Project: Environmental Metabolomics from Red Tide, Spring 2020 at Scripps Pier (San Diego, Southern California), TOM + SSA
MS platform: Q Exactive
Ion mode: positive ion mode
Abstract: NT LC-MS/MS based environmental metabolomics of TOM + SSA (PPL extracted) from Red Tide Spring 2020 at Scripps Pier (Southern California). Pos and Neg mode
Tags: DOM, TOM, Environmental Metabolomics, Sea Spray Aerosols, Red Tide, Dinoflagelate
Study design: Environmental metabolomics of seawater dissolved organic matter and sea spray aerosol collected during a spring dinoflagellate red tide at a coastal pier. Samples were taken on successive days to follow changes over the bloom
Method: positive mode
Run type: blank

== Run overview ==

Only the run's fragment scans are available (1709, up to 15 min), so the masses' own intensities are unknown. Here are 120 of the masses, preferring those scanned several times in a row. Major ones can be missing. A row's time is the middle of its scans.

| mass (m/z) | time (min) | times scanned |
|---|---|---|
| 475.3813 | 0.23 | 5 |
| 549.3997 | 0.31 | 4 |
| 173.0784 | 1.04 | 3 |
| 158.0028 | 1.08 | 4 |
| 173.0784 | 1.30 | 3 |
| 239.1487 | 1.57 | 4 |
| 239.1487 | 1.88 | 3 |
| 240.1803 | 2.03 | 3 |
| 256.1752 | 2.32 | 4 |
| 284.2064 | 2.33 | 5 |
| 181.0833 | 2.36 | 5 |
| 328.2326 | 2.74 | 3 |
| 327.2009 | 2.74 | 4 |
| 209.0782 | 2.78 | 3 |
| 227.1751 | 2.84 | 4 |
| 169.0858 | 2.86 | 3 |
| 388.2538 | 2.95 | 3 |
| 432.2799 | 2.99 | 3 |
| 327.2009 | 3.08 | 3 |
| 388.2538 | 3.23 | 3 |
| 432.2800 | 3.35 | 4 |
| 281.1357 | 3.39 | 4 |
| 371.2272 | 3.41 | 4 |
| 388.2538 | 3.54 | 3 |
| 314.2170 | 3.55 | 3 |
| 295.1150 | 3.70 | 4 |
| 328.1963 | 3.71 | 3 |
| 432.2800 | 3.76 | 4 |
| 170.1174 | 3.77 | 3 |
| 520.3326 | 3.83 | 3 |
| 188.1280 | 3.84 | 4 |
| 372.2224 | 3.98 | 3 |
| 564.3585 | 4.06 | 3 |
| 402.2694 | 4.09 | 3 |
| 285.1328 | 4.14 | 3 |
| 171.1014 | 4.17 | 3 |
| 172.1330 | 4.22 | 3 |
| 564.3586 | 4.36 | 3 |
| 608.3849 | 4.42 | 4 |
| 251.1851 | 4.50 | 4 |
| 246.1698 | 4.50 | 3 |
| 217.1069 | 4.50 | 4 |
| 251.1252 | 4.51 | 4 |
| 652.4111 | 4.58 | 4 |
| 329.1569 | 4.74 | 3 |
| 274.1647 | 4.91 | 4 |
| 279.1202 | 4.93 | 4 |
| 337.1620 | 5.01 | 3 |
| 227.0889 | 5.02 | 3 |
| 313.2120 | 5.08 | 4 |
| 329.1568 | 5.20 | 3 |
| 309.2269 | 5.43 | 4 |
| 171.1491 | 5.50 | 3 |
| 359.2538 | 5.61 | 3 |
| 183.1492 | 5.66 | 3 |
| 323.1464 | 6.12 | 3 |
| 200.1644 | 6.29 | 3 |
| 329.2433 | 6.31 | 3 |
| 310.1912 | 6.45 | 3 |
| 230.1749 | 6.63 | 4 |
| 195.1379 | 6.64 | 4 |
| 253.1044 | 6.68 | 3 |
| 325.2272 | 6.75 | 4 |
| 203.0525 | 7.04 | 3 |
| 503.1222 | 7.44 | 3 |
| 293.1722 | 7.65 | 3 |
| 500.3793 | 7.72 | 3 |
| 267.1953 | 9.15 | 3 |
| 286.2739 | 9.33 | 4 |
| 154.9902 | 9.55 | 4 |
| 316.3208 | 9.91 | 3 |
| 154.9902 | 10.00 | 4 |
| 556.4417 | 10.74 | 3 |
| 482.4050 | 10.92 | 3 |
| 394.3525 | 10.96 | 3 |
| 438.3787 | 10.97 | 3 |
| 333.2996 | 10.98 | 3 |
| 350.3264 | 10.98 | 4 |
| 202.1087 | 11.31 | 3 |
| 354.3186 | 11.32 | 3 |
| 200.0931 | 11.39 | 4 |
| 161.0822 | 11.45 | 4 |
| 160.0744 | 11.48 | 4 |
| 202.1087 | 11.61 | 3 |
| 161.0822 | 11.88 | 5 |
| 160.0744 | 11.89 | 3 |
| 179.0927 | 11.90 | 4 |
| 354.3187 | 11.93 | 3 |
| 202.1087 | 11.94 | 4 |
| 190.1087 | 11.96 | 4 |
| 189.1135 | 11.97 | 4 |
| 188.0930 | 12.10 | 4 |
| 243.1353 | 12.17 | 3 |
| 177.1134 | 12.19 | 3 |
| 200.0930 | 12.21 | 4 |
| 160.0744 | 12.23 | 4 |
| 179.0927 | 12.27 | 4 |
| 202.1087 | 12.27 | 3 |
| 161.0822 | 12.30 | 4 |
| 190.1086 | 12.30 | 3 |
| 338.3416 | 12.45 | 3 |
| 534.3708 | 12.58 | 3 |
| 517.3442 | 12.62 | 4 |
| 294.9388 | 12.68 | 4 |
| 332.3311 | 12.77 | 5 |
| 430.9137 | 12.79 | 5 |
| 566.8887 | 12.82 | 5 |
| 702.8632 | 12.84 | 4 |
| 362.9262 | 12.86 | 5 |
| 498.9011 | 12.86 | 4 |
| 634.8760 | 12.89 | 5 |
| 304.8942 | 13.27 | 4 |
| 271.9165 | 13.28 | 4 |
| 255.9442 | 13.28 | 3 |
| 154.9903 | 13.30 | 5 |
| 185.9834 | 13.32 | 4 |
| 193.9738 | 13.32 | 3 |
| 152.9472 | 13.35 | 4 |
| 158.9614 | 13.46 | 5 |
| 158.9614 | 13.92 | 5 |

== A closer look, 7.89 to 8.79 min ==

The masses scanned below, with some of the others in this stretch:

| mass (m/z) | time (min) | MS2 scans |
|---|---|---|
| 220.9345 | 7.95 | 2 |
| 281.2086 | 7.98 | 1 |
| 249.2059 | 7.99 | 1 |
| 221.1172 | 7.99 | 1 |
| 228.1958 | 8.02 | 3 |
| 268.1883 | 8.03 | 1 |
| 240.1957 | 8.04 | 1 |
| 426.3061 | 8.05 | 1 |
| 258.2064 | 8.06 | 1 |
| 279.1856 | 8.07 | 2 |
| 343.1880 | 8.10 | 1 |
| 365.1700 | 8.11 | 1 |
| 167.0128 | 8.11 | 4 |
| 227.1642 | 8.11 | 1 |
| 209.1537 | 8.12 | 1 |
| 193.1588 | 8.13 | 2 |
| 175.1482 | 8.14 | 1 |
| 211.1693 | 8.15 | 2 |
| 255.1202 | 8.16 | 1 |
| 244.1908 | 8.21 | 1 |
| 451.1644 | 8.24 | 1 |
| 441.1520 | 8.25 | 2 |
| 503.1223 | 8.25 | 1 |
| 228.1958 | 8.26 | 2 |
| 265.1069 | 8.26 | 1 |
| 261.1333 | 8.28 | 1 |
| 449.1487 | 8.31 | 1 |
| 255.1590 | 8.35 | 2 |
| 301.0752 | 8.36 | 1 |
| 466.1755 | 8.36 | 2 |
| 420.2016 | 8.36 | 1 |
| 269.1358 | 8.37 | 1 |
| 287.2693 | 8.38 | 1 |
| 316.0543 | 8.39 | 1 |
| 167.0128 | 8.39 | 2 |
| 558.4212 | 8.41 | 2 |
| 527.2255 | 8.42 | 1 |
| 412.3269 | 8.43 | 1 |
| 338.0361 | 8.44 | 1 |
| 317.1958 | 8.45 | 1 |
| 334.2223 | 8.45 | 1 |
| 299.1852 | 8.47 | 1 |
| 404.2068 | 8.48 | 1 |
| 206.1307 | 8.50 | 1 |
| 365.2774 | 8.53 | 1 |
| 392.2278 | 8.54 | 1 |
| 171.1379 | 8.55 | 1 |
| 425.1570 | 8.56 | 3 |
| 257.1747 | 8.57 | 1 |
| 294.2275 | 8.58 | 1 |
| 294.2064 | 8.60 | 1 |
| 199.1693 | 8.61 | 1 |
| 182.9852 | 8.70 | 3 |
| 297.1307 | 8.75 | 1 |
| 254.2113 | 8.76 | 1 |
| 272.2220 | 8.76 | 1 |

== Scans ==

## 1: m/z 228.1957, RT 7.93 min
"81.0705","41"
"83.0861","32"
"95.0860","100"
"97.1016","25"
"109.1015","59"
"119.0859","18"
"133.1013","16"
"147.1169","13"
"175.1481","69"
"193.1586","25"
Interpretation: Ion formula C13H26NO2+; adduct and structure open. Estimated probability 1.00. Likely class: Fatty Acyls.
Fragment ions: 81.0705 = C6H9+; 83.0861 = C6H11+; 95.0860 = C7H11+; 97.1016 = C7H13+; 109.1015 = C8H13+; 119.0859 = C9H11+; 133.1013 = C10H13+; 147.1169 = C11H15+; 175.1481 = C13H19+ loss of 2 H2O + NH3; 193.1586 = C13H21O+ loss of H2O + NH3

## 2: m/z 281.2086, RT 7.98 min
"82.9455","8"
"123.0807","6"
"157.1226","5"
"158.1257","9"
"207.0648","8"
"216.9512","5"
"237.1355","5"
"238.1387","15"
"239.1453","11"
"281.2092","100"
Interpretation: Small ions: 157.1226 C9H17O2+.

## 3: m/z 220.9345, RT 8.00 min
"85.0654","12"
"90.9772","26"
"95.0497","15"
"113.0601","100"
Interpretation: Not annotated.

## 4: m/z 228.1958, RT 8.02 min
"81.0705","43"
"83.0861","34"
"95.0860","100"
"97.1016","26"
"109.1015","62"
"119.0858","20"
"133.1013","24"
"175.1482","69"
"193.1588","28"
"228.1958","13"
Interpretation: Ion formula C13H26NO2+; adduct and structure open. Estimated probability 1.00.
Fragment ions: 81.0705 = C6H9+; 83.0861 = C6H11+; 95.0860 = C7H11+; 97.1016 = C7H13+; 109.1015 = C8H13+; 119.0858 = C9H11+; 133.1013 = C10H13+; 175.1482 = C13H19+ loss of 2 H2O + NH3; 193.1588 = C13H21O+ loss of H2O + NH3; 228.1958 = C13H26NO2+ (precursor)

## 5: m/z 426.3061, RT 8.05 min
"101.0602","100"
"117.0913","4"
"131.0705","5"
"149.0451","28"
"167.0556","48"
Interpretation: Small ions: 149.0451 C5H9O5+, 101.0602 C5H9O2+.

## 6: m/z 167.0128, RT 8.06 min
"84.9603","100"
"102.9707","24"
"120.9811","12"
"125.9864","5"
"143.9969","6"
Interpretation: Likely inorganic or metal-containing ion. Estimated probability 0.80.

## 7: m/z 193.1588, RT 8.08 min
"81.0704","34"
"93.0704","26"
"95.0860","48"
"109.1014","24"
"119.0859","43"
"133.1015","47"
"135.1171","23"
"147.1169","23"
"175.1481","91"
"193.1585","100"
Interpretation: Ion formula C13H21O+; adduct and structure open. May be an in-source fragment. Estimated probability 1.00.
Fragment ions: 81.0704 = C6H9+; 93.0704 = C7H9+; 95.0860 = C7H11+ loss of C6H10O; 109.1014 = C8H13+ loss of C5H8O; 119.0859 = C9H11+ loss of C4H10O; 133.1015 = C10H13+ loss of C3H8O; 135.1171 = C10H15+ loss of C3H6O; 147.1169 = C11H15+ loss of C2H6O; 175.1481 = C13H19+ loss of H2O; 193.1585 = C13H21O+ (precursor)

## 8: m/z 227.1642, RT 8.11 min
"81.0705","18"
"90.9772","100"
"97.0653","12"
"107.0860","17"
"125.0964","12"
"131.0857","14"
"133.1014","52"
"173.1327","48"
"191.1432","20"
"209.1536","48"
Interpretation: Ion C13H23O3+, likely [M+H]+ of C13H22O3; structure open. Estimated probability 0.87.
Fragment ions: 81.0705 = C6H9+; 97.0653 = C6H9O+; 107.0860 = C8H11+; 125.0964 = C8H13O+; 131.0857 = C10H11+; 133.1014 = C10H13+; 173.1327 = C13H17+ loss of 3 H2O; 191.1432 = C13H19O+ loss of 2 H2O; 209.1536 = C13H21O2+ loss of H2O
Possible structures for C13H22O3 [M+H]+ (probability): tridecane-2,7,12-trione, CC(=O)CCCCC(=O)CCCCC(C)=O (18%); something else (82%)

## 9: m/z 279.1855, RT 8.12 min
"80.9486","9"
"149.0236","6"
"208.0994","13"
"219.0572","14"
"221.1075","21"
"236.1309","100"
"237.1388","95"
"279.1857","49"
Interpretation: Ion C19H23N2+, likely [M+H]+ of C19H22N2; structure open. Estimated probability 0.91.
Fragment ions: 208.0994 = C14H12N2+•; 221.1075 = C15H13N2+ loss of C4H10; 236.1309 = C16H16N2+•; 237.1388 = C16H17N2+ loss of C3H6; 279.1857 = C19H23N2+ (precursor)
Possible structures for C19H22N2 [M+H]+ (probability): CCN(c1ccc(-c2cc3ccccc3[nH]2)cc1)C(C)C (in silico) (10%); something else (90%)

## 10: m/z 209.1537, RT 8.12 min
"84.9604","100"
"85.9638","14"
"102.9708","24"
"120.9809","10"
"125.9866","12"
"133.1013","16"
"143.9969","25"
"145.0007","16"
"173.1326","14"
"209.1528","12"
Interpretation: Elutes with scan 8, and the two masses fit one molecule, C13H22O3, as [M+H]+ there and [M+H-H2O]+ here. The ion is then C13H21O2+.

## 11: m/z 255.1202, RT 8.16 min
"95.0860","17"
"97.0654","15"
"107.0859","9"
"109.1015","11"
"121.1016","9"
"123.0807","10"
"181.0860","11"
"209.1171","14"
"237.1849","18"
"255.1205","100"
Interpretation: Best ion formula, uncertain: C11H20NaO5+. Another ion of the same compound would help confirm this. Estimated probability 0.73.
Fragment ions: 95.0860 = C7H11+; 97.0654 = C6H9O+; 107.0859 = C8H11+; 109.1015 = C8H13+; 121.1016 = C9H13+; 123.0807 = C8H11O+; 181.0860 = C10H13O3+; 255.1205 = C11H20NaO5+ (precursor)

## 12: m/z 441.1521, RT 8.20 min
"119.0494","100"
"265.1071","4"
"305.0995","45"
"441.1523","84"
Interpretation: Ion C22H26NaO8+, likely [M+Na]+ of C22H26O8; structure open. Estimated probability 0.97. Likely class: Benzene and substituted derivatives.
Fragment ions: 119.0494 = C8H7O+; 265.1071 = C14H17O5+; 441.1523 = C22H26NaO8+ (precursor)

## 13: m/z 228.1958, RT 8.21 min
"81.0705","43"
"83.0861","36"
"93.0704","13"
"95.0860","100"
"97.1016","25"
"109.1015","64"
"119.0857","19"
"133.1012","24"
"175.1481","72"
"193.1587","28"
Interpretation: Ion formula C13H26NO2+; adduct and structure open. Estimated probability 1.00. Likely class: Fatty Acyls.
Fragment ions: 81.0705 = C6H9+; 83.0861 = C6H11+; 93.0704 = C7H9+; 95.0860 = C7H11+; 97.1016 = C7H13+; 109.1015 = C8H13+; 119.0857 = C9H11+; 133.1012 = C10H13+; 175.1481 = C13H19+ loss of 2 H2O + NH3; 193.1587 = C13H21O+ loss of H2O + NH3

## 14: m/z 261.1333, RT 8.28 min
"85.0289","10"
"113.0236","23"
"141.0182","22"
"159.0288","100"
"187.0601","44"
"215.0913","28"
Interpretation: Tentatively triethyl propane-1,2,3-tricarboxylate, CCOC(=O)CC(CC(=O)OCC)C(=O)OCC (C12H20O6, [M+H]+). Estimated probability 0.63.
Fragment ions: 85.0289 = C4H5O2+; 113.0236 = C5H5O3+; 141.0182 = C6H5O4+; 159.0288 = C6H7O5+; 187.0601 = C8H11O5+ loss of C4H10O; 215.0913 = C10H15O5+ loss of C2H6O
Possible structures for C12H20O6 [M+H]+ (probability): triethyl propane-1,2,3-tricarboxylate, CCOC(=O)CC(CC(=O)OCC)C(=O)OCC (63%); triethyl propane-1,1,2-tricarboxylate, CCOC(=O)C(C)C(C(=O)OCC)C(=O)OCC (9%); something else (28%)

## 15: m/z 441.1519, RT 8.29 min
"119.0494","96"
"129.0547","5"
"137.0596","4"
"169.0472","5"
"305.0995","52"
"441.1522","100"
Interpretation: Ion C22H26NaO8+, likely [M+Na]+ of C22H26O8; structure open. Estimated probability 0.97. Likely class: Benzene and substituted derivatives.
Fragment ions: 119.0494 = C8H7O+; 129.0547 = C6H9O3+; 137.0596 = C8H9O2+; 169.0472 = C6H10NaO4+; 441.1522 = C22H26NaO8+ (precursor)

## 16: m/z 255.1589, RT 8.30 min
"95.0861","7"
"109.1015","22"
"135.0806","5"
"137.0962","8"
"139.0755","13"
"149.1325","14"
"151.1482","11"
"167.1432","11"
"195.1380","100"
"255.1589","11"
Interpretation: Ion formula C14H23O4+; adduct and structure open. Estimated probability 0.99.
Fragment ions: 95.0861 = C7H11+; 109.1015 = C8H13+; 135.0806 = C9H11O+; 137.0962 = C9H13O+; 139.0755 = C8H11O2+; 149.1325 = C11H17+; 151.1482 = C11H19+; 167.1432 = C11H19O+ loss of C3H4O3; 195.1380 = C12H19O2+ loss of C2H4O2; 255.1589 = C14H23O4+ (precursor)

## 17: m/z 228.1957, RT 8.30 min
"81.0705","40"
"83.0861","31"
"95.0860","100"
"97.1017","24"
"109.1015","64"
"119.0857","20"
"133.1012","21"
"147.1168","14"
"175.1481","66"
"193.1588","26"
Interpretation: Ion formula C13H26NO2+; adduct and structure open. Estimated probability 1.00. Likely class: Fatty Acyls.
Fragment ions: 81.0705 = C6H9+; 83.0861 = C6H11+; 95.0860 = C7H11+; 97.1017 = C7H13+; 109.1015 = C8H13+; 119.0857 = C9H11+; 133.1012 = C10H13+; 147.1168 = C11H15+; 175.1481 = C13H19+ loss of 2 H2O + NH3; 193.1588 = C13H21O+ loss of H2O + NH3

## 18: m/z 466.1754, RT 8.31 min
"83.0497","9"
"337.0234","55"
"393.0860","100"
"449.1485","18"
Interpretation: Best ion formula, uncertain: C19H34NO8P2+. Another ion of the same compound would help confirm this.

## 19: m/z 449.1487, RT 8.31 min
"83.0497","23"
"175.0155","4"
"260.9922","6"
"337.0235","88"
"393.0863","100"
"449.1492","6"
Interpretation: Best ion formula, uncertain: C19H31O8P2+.

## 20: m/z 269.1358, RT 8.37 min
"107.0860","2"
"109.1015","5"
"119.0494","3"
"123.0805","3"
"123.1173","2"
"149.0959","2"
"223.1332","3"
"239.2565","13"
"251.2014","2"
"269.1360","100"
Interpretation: Best ion formula, uncertain: C12H22NaO5+. This spectrum alone may not be enough to confirm it. Estimated probability 0.71.
Fragment ions: 107.0860 = C8H11+; 109.1015 = C8H13+; 119.0494 = C8H7O+; 123.0805 = C8H11O+; 123.1173 = C9H15+; 149.0959 = C10H13O+; 269.1360 = C12H22NaO5+ (precursor)

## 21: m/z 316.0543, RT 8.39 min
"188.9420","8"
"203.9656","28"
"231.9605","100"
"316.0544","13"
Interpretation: Ranked ion formulas (unconfirmed): C13H19BrNO3+ 0.15.

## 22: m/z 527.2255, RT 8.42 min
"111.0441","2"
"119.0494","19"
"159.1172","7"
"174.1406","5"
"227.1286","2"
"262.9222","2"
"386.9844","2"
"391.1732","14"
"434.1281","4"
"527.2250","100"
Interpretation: Best ion formula, uncertain: C27H36NaO9+. Estimated probability 0.51.
Fragment ions: 111.0441 = C6H7O2+; 119.0494 = C8H7O+; 159.1172 = C12H15+; 174.1406 = C13H18+•; 227.1286 = C12H19O4+; 391.1732 = C19H28NaO7+; 527.2250 = C27H36NaO9+ (precursor)

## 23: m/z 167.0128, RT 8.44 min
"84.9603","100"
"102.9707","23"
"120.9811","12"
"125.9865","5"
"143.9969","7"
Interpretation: Likely inorganic or metal-containing ion. Estimated probability 0.80.

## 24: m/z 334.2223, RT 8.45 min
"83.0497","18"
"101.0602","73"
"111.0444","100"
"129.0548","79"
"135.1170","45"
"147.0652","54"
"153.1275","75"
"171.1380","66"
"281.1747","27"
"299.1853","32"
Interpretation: Ion C16H32NO6+, likely [M+NH4]+ of C16H28O6; structure open. Estimated probability 0.99.
Fragment ions: 83.0497 = C5H7O+; 101.0602 = C5H9O2+; 111.0444 = C6H7O2+; 129.0548 = C6H9O3+; 135.1170 = C10H15+; 147.0652 = C6H11O4+; 153.1275 = C10H17O+; 171.1380 = C10H19O2+
Possible structures for C16H28O6 [M+NH4]+ (probability): O=C(O)CCCCCCCCCOC(=O)CCCCC(=O)O (in silico) (17%); something else (83%)

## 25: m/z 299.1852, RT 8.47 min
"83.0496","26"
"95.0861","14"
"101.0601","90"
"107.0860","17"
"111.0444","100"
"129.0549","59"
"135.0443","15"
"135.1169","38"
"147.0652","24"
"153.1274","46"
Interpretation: Appears at about the same time as scan 24, and the two masses fit one molecule, C16H28O6, as [M+NH4]+ there and [M+H-H2O]+ here. So this ion is probably C16H27O5+.
Fragment ions: 83.0496 = C5H7O+; 95.0861 = C7H11+; 101.0601 = C5H9O2+; 107.0860 = C8H11+; 111.0444 = C6H7O2+; 129.0549 = C6H9O3+; 135.0443 = C8H7O2+; 135.1169 = C10H15+; 147.0652 = C6H11O4+; 153.1274 = C10H17O+

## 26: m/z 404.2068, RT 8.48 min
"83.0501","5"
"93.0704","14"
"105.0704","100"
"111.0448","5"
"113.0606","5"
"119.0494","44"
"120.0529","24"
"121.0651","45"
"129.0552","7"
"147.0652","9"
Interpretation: Ion C22H30NO6+, likely [M+NH4]+ of C22H26O6; structure open. Estimated probability 0.94.
Fragment ions: 83.0501 = C5H7O+; 93.0704 = C7H9+; 105.0704 = C8H9+; 111.0448 = C6H7O2+; 113.0606 = C6H9O2+; 119.0494 = C8H7O+; 121.0651 = C8H9O+; 129.0552 = C6H9O3+; 147.0652 = C6H11O4+
Possible structures for C22H26O6 [M+NH4]+ (probability): Cc1ccc(C2OC3COC(c4ccc(C)cc4)OC3C(C(O)CO)O2)cc1 (38%); Cc1ccc(C2OCC(C(O)C(O)C3COC(c4ccc(C)cc4)O3)O2)cc1 (7%); Cc1ccccc1C1OC2COC(c3ccccc3C)OC2C(C(O)CO)O1 (4%); Cc1ccc(C2OCC(C3OC(c4ccc(C)cc4)OC3C(O)CO)O2)cc1 (4%); Cc1cccc(C2OC3COC(c4cccc(C)c4)OC3C(C(O)CO)O2)c1 (3%); something else (44%)

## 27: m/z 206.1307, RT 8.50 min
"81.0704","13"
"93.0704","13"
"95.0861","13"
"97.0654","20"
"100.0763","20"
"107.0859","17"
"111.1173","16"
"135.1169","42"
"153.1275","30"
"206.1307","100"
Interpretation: Best ion formula, uncertain: C10H21ClNO+. Estimated probability 0.80.
Fragment ions: 81.0704 = C6H9+; 93.0704 = C7H9+; 95.0861 = C7H11+; 97.0654 = C6H9O+; 100.0763 = C5H10NO+; 107.0859 = C8H11+; 111.1173 = C8H15+ loss of C2H6ClNO; 206.1307 = C10H21ClNO+ (precursor)

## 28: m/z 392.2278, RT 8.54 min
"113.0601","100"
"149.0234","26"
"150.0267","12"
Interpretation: Likely C=C(C)C(=O)OCCOCCOCCOCCOCCOC(=O)C(=C)C (C18H30O8, [M+NH4]+). Estimated probability 0.71.
Fragment ions: 113.0601 = C6H9O2+ (piece *CCOC(=O)C(=C)C); 149.0234 = C8H5O3+
Possible structures for C18H30O8 [M+NH4]+ (probability): C=C(C)C(=O)OCCOCCOCCOCCOCCOC(=O)C(=C)C (71%); something else (29%)

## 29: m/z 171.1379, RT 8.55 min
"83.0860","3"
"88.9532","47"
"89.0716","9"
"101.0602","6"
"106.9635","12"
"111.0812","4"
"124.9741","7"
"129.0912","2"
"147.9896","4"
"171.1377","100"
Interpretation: Ion C10H19O2+, likely [M+H]+ of C10H18O2; structure open.

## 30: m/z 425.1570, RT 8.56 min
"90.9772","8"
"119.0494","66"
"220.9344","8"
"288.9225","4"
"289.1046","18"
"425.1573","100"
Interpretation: Ion C22H26NaO7+, likely [M+Na]+ of C22H26O7; structure open. Estimated probability 0.98. Likely class: Benzene and substituted derivatives.
Fragment ions: 119.0494 = C8H7O+; 289.1046 = C14H18NaO5+; 425.1573 = C22H26NaO7+ (precursor)

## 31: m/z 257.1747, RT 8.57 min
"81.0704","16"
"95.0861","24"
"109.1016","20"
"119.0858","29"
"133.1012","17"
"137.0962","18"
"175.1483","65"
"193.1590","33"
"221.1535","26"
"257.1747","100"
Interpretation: Tentatively the lipid FA 14:2;O2 (C14H24O4, [M+H]+). Estimated probability 0.66.
Fragment ions: 81.0704 = C6H9+; 95.0861 = C7H11+; 109.1016 = C8H13+; 119.0858 = C9H11+; 133.1012 = C10H13+; 137.0962 = C9H13O+; 175.1483 = C13H19+; 193.1590 = C13H21O+ loss of CH2O2 + H2O; 221.1535 = C14H21O2+ loss of 2 H2O; 257.1747 = C14H25O4+ (precursor)

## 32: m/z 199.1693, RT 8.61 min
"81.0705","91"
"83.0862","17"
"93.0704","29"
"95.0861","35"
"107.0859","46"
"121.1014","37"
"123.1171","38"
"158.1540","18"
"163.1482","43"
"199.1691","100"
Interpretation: Ion C12H23O2+, likely [M+H]+ of C12H22O2; structure open. Estimated probability 0.83.
Fragment ions: 81.0705 = C6H9+; 83.0862 = C6H11+; 93.0704 = C7H9+; 95.0861 = C7H11+; 107.0859 = C8H11+; 121.1014 = C9H13+; 123.1171 = C9H15+ loss of C3H8O2; 163.1482 = C12H19+ loss of 2 H2O; 199.1691 = C12H23O2+ (precursor)

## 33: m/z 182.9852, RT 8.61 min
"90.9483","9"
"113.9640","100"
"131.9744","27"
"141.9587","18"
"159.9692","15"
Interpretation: Likely inorganic or metal-containing ion. Estimated probability 0.80.

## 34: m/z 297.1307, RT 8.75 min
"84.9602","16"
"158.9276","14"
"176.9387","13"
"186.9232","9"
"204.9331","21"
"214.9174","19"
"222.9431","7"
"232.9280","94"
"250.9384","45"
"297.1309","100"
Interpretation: Likely inorganic or metal-containing ion. Estimated probability 0.80.

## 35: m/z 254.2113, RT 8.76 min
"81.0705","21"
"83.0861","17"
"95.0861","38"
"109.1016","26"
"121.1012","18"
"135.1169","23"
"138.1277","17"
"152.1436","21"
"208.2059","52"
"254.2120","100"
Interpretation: Ion formula C15H28NO2+; adduct and structure open. Estimated probability 0.99.
Fragment ions: 81.0705 = C6H9+; 83.0861 = C6H11+; 95.0861 = C7H11+; 109.1016 = C8H13+; 121.1012 = C9H13+; 135.1169 = C10H15+; 138.1277 = C9H16N+; 152.1436 = C10H18N+; 208.2059 = C14H26N+ loss of CH2O2; 254.2120 = C15H28NO2+ (precursor)

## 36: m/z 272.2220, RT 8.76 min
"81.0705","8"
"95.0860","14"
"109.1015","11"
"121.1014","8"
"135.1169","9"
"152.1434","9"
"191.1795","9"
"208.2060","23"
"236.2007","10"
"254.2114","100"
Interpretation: Ion C15H30NO3+, likely [M+H]+ of C15H29NO3; structure open. Estimated probability 0.98.
Fragment ions: 81.0705 = C6H9+; 95.0860 = C7H11+; 109.1015 = C8H13+; 121.1014 = C9H13+; 135.1169 = C10H15+; 152.1434 = C10H18N+; 191.1795 = C14H23+; 208.2060 = C14H26N+ loss of CH2O2 + H2O; 254.2114 = C15H28NO2+ loss of H2O
Possible structures for C15H29NO3 [M+H]+ (probability): 15-amino-15-oxopentadecanoic acid, NC(=O)CCCCCCCCCCCCCC(=O)O (in silico) (16%); something else (84%)

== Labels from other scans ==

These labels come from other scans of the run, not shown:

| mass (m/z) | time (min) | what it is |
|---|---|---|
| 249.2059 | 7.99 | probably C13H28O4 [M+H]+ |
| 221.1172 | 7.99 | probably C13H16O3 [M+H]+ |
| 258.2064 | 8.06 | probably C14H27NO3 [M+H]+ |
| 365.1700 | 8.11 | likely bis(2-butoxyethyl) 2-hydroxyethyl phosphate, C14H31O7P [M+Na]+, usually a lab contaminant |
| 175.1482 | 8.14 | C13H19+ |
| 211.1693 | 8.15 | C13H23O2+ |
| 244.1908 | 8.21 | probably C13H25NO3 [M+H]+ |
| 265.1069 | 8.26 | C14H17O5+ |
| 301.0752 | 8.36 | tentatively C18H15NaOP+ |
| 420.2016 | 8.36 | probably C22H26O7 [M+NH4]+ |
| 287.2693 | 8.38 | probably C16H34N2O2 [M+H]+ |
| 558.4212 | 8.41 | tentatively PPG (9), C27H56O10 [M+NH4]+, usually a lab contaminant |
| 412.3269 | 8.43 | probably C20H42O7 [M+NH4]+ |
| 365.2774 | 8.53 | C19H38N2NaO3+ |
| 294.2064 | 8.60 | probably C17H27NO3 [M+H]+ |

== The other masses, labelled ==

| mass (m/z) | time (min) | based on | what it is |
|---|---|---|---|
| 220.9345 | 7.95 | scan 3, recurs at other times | no label (perhaps background, or a peak's tail) |
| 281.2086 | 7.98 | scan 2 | no label |
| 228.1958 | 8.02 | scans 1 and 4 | C13H26NO2+ |
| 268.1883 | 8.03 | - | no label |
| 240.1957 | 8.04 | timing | probably [M+H-H2O]+ of the molecule that gives 258.2064 (C14H27NO3) |
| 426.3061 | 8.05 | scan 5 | no label |
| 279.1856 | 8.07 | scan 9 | probably C19H22N2 [M+H]+ |
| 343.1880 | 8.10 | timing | probably [M+H]+ of the molecule that gives 365.1700 (likely bis(2-butoxyethyl) 2-hydroxyethyl phosphate), usually a lab contaminant |
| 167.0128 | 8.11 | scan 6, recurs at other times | probably an inorganic or metal-containing ion (perhaps background, or a peak's tail) |
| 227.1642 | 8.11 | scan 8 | probably C13H22O3 [M+H]+ |
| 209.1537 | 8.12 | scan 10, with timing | probably [M+H-H2O]+ of the molecule that gives 227.1642 (C13H22O3) |
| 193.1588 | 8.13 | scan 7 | C13H21O+ |
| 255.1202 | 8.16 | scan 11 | tentatively C11H20NaO5+ |
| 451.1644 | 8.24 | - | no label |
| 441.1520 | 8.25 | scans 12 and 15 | probably C22H26O8 [M+Na]+ |
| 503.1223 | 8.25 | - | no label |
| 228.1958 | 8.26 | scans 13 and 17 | C13H26NO2+ |
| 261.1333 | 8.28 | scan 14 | tentatively triethyl propane-1,2,3-tricarboxylate, C12H20O6 [M+H]+ |
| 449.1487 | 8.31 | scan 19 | tentatively C19H31O8P2+ |
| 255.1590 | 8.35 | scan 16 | C14H23O4+ |
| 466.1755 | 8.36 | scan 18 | tentatively C19H34NO8P2+ |
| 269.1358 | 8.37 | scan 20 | tentatively C12H22NaO5+ |
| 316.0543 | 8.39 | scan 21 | no label |
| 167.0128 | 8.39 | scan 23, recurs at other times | probably an inorganic or metal-containing ion (perhaps background, or a peak's tail) |
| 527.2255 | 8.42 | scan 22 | tentatively C27H36NaO9+ |
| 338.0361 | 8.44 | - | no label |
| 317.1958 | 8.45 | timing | probably [M+H]+ of the molecule that gives 334.2223 (C16H28O6) |
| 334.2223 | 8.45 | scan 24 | probably C16H28O6 [M+NH4]+ |
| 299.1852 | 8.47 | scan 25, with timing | probably [M+H-H2O]+ of the molecule that gives 334.2223 (C16H28O6) |
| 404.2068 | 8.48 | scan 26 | probably C22H26O6 [M+NH4]+ |
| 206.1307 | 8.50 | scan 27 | tentatively C10H21ClNO+ |
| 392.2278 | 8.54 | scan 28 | likely C=C(C)C(=O)OCCOCCOCCOCCOCCOC(=O)C(=C)C, C18H30O8 [M+NH4]+, usually a lab contaminant |
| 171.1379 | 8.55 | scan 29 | probably C10H18O2 [M+H]+ |
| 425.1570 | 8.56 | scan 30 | probably C22H26O7 [M+Na]+ |
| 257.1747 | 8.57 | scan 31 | tentatively FA 14:2;O2, C14H24O4 [M+H]+ |
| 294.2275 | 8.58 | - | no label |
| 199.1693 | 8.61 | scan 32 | probably C12H22O2 [M+H]+ |
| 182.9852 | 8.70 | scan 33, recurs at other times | probably an inorganic or metal-containing ion (perhaps background, or a peak's tail) |
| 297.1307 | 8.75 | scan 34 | probably an inorganic or metal-containing ion |
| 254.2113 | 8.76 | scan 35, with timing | probably [M+H-H2O]+ of the molecule that gives 272.2220 (C15H29NO3) |
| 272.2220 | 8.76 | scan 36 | probably C15H29NO3 [M+H]+ |

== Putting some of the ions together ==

- At 8.06 min, 2 masses probably come from one molecule, C14H27NO3: 258.2064 [M+H]+ and 240.1957 [M+H-H2O]+.
- At 8.11 min, 2 masses probably come from one molecule, likely bis(2-butoxyethyl) 2-hydroxyethyl phosphate (C14H31O7P), usually a lab contaminant: 365.1700 [M+Na]+ and 343.1880 [M+H]+.
- At 8.11 min, 2 masses probably come from one molecule, C13H22O3: 227.1642 [M+H]+ and 209.1537 [M+H-H2O]+.
- At 8.45 min, 3 masses probably come from one molecule, C16H28O6: 334.2223 [M+NH4]+, 317.1958 [M+H]+ and 299.1852 [M+H-H2O]+.
- At 8.76 min, 2 masses probably come from one molecule, C15H29NO3: 272.2220 [M+H]+ and 254.2113 [M+H-H2O]+.